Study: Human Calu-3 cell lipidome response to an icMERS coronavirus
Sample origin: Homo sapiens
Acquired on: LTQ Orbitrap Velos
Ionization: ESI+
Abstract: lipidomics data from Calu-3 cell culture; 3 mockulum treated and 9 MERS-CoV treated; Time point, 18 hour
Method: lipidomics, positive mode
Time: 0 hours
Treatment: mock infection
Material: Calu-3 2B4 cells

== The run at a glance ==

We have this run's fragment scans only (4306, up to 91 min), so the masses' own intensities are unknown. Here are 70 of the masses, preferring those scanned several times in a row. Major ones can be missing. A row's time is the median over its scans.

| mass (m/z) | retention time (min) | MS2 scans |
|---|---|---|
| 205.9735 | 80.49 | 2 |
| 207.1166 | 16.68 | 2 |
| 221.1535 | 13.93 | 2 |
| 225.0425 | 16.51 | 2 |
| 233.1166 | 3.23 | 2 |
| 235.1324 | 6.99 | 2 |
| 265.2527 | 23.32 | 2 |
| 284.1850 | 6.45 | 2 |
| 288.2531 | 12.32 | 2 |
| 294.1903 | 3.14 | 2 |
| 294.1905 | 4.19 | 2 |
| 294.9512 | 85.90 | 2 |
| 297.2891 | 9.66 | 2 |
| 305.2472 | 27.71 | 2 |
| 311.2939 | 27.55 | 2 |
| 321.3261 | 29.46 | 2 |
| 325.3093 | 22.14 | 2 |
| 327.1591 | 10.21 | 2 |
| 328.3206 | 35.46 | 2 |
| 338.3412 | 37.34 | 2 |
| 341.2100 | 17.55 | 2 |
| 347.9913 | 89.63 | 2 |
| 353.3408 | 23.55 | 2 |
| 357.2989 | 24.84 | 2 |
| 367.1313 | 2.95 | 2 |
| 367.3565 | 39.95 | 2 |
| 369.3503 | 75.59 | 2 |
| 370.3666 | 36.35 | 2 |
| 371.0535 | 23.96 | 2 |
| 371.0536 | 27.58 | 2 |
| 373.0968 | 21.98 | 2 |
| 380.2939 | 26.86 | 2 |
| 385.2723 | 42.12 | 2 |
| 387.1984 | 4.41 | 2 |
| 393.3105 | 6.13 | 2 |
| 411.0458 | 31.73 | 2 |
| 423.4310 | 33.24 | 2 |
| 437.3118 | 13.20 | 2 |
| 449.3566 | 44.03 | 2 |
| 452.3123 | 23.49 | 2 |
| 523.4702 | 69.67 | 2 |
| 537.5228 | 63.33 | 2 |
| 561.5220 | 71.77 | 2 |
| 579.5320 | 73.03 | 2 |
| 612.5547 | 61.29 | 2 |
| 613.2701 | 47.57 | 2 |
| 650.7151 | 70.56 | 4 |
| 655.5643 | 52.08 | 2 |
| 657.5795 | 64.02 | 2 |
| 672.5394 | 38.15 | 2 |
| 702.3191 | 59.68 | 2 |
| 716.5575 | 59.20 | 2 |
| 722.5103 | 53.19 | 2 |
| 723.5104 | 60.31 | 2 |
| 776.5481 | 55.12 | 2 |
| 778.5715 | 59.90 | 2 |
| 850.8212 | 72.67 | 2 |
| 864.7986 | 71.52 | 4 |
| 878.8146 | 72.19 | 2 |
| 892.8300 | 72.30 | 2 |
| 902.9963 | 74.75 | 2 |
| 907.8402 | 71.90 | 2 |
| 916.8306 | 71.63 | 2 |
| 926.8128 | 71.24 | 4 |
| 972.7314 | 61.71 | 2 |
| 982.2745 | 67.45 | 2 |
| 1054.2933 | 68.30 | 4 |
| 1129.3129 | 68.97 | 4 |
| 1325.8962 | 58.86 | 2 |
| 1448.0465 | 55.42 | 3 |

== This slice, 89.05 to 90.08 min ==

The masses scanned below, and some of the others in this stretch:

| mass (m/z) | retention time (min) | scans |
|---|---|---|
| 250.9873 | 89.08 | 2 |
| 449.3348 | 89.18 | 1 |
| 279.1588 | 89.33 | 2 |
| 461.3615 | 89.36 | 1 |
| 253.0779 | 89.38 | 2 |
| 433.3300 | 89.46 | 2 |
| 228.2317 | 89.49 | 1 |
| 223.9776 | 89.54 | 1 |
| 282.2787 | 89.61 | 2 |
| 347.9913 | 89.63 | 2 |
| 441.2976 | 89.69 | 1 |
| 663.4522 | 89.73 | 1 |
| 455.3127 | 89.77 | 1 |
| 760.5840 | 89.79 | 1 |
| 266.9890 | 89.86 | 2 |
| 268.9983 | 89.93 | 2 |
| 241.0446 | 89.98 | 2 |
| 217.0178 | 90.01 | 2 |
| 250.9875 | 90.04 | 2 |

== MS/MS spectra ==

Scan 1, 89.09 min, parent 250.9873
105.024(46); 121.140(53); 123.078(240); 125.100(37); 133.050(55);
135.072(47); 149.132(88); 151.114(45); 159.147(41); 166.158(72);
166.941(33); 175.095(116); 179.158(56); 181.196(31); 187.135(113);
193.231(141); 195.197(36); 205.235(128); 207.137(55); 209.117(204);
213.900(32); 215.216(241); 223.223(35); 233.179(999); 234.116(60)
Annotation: Reads as inorganic or metal-containing ion. A better scan would help confirm this. Confidence 0.78.

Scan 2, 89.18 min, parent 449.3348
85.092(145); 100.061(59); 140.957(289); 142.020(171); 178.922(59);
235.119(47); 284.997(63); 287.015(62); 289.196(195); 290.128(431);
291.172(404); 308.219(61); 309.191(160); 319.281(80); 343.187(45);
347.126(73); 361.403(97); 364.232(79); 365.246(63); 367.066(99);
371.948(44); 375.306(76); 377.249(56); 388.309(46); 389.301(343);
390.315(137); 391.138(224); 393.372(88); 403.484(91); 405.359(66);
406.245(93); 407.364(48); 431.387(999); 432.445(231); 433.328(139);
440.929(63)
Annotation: Tentative composition C26H45N2O4+. A better scan would help confirm this.

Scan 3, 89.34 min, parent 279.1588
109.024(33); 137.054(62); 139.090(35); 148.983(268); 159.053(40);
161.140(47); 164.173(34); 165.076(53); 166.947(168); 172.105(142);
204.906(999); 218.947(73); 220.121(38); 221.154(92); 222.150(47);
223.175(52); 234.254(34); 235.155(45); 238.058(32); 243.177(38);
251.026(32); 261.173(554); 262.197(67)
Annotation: Ion formula C16H23O4+; adduct and structure open. A better scan would help confirm this. Some main peaks are unassigned, so the spectrum may be mixed.

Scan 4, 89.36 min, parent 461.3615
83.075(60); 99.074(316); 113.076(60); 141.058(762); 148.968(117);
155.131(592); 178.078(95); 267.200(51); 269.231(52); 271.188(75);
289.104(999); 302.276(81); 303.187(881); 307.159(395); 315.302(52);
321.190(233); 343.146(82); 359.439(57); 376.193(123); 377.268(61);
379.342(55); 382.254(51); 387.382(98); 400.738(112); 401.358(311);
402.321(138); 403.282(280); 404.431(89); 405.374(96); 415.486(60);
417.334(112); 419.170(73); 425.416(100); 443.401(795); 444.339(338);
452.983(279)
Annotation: Tentative composition C29H49O4+. A better scan would help confirm this. Some main peaks are unassigned, so the spectrum may be mixed.

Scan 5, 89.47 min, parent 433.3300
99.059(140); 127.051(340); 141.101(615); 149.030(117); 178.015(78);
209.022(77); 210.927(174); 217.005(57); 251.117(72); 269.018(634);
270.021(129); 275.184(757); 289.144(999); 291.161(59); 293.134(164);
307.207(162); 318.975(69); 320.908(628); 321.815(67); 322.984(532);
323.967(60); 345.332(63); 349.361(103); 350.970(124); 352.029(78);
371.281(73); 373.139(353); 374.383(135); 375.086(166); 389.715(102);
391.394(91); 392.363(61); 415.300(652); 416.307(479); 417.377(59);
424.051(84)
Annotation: Tentative composition C27H45O4+. A better scan would help confirm this. Some main peaks are unassigned, so the spectrum may be mixed.

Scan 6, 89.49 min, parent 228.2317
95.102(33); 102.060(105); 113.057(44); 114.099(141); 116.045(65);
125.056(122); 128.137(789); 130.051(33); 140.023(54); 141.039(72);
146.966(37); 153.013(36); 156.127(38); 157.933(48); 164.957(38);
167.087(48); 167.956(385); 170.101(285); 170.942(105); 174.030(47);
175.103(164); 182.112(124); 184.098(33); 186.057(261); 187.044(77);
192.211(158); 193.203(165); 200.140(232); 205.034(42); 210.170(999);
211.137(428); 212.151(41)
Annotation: Tentative composition C14H30NO+. A better scan would help confirm this. Some main peaks are unassigned, so the spectrum may be mixed.

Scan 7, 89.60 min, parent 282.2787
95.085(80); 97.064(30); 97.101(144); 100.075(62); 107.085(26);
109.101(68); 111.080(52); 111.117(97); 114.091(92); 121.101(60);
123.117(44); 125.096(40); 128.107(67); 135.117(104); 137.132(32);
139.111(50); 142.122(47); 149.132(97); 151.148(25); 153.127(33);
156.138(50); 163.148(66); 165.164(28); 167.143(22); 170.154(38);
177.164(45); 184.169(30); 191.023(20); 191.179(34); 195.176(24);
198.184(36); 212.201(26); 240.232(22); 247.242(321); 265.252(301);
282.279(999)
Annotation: A weak lead: FA 18:1 amide, C18H35NO, [M+H]+. Confidence 0.61.
Peaks:
  95.085 C7H11+
  97.064 C6H9O+
  97.101 C7H13+
  100.075 C5H10NO+
  107.085 C8H11+
  109.101 C8H13+
  111.080 C7H11O+
  111.117 C8H15+
  114.091 C6H12NO+
  121.101 C9H13+
  123.117 C9H15+
  125.096 C8H13O+
  128.107 C7H14NO+
  135.117 C10H15+
  137.132 C10H17+
  139.111 C9H15O+
  142.122 C8H16NO+
  149.132 C11H17+
  151.148 C11H19+
  153.127 C10H17O+
  156.138 C9H18NO+
  165.164 C12H21+
  167.143 C11H19O+
  170.154 C10H20NO+
  184.169 C11H22NO+
  198.184 C12H24NO+
  212.201 C13H26NO+
  240.232 C15H30NO+
  247.242 C18H31+
  265.252 C18H33O+
  282.279 C18H36NO+ precursor

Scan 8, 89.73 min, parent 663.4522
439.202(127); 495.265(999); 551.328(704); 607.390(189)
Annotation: [M+H]+ of C42H63O4P; best candidate, uncertain: Tris(2,4-di-tert-butylphenyl)phosphate, CC(C)(C)c1ccc(OP(=O)(Oc2ccc(C(C)(C)C)cc2C(C)(C)C)Oc2ccc(C(C)(C)C)cc2C(C)(C)C)c(C(C)(C)C)c1. Confidence 0.54. Class: Organic phosphoric acids and derivatives.
Peaks:
  439.202 C26H32O4P+
  495.265 C30H40O4P+
  551.328 C34H48O4P+
  607.390 C38H56O4P+
Possible structures for C42H63O4P [M+H]+ (probability):
  0.54 Tris(2,4-di-tert-butylphenyl)phosphate, CC(C)(C)c1ccc(OP(=O)(Oc2ccc(C(C)(C)C)cc2C(C)(C)C)Oc2ccc(C(C)(C)C)cc2C(C)(C)C)c(C(C)(C)C)c1
  0.04 tris(3,5-ditert-butylphenyl) phosphate, CC(C)(C)c1cc(OP(=O)(Oc2cc(C(C)(C)C)cc(C(C)(C)C)c2)Oc2cc(C(C)(C)C)cc(C(C)(C)C)c2)cc(C(C)(C)C)c1
  0.42 other

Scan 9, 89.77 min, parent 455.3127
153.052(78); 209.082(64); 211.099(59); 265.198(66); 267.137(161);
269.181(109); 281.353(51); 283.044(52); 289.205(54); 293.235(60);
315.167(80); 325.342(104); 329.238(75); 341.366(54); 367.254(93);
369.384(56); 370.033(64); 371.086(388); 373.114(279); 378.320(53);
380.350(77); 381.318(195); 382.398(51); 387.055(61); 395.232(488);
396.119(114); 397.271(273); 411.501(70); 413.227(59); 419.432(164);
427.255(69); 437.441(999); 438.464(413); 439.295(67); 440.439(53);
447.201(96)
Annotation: Tentative composition C27H44NaO4+. A better scan would help confirm this.

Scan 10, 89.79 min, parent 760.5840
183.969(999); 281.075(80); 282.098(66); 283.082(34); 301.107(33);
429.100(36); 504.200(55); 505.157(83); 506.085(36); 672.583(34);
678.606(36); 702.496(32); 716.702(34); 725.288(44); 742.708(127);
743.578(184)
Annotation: Tentative composition C42H83NO8P+. A better scan would help confirm this. Some main peaks are unassigned, so the spectrum may be mixed.

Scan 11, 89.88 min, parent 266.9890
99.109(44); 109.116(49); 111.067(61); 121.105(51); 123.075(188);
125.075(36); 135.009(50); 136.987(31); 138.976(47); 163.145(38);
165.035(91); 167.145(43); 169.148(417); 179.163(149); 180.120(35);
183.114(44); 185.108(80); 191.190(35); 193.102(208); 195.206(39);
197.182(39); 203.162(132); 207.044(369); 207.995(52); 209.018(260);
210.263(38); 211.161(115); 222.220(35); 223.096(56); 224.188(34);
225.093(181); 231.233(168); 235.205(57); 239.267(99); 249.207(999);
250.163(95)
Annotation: Reads as inorganic or metal-containing ion. A better scan would help confirm this. Confidence 0.78.

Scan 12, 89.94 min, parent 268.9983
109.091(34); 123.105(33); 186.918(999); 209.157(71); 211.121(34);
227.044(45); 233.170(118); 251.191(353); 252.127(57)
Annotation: Likely salt cluster ion: C6H9O6Na4+. A better scan would help confirm this. Confidence 0.95.

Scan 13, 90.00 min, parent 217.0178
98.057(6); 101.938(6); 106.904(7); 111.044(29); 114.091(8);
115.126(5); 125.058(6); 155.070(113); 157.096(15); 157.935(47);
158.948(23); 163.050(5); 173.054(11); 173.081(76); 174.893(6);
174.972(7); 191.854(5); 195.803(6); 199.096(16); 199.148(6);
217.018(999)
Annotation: Fragments with one fitting formula: 111.044 C6H7O2+.

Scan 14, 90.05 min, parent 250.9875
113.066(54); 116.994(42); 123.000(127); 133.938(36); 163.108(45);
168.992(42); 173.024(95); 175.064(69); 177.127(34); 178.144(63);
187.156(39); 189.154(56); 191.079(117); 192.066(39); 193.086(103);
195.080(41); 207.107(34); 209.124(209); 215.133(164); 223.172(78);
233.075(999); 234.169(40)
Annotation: Reads as inorganic or metal-containing ion. A better scan would help confirm this. Confidence 0.78.

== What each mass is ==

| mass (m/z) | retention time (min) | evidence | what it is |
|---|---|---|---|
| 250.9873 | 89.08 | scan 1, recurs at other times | probably an inorganic or metal-containing ion (perhaps background, or a peak's tail) |
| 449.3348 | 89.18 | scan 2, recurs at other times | tentatively C26H45N2O4+ (perhaps background, or a peak's tail) |
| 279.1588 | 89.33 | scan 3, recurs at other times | probably C16H23O4+ (the spectrum may be mixed) (perhaps background, or a peak's tail) |
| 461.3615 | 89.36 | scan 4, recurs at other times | tentatively C29H49O4+ (the spectrum may be mixed) (perhaps background, or a peak's tail) |
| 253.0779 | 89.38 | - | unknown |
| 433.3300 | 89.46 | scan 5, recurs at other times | tentatively C27H45O4+ (the spectrum may be mixed) (perhaps background, or a peak's tail) |
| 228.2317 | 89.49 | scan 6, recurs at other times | tentatively C14H30NO+ (the spectrum may be mixed) (perhaps background, or a peak's tail) |
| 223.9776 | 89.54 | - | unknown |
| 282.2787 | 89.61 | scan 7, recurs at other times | tentatively FA 18:1 amide, C18H35NO [M+H]+, usually a lab contaminant (perhaps background, or a peak's tail) |
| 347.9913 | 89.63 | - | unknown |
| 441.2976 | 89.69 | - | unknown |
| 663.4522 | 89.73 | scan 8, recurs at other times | tentatively Tris(2,4-di-tert-butylphenyl)phosphate, C42H63O4P [M+H]+, usually a lab contaminant (perhaps background, or a peak's tail) |
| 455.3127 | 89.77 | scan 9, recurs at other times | tentatively C27H44NaO4+ (perhaps background, or a peak's tail) |
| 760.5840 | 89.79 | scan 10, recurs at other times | tentatively C42H83NO8P+ (the spectrum may be mixed) (perhaps background, or a peak's tail) |
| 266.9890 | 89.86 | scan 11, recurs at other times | probably an inorganic or metal-containing ion (perhaps background, or a peak's tail) |
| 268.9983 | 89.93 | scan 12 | probably a salt cluster ion |
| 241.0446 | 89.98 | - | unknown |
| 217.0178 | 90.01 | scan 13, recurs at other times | unknown (perhaps background, or a peak's tail) |
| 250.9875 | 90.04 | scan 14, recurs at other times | probably an inorganic or metal-containing ion (perhaps background, or a peak's tail) |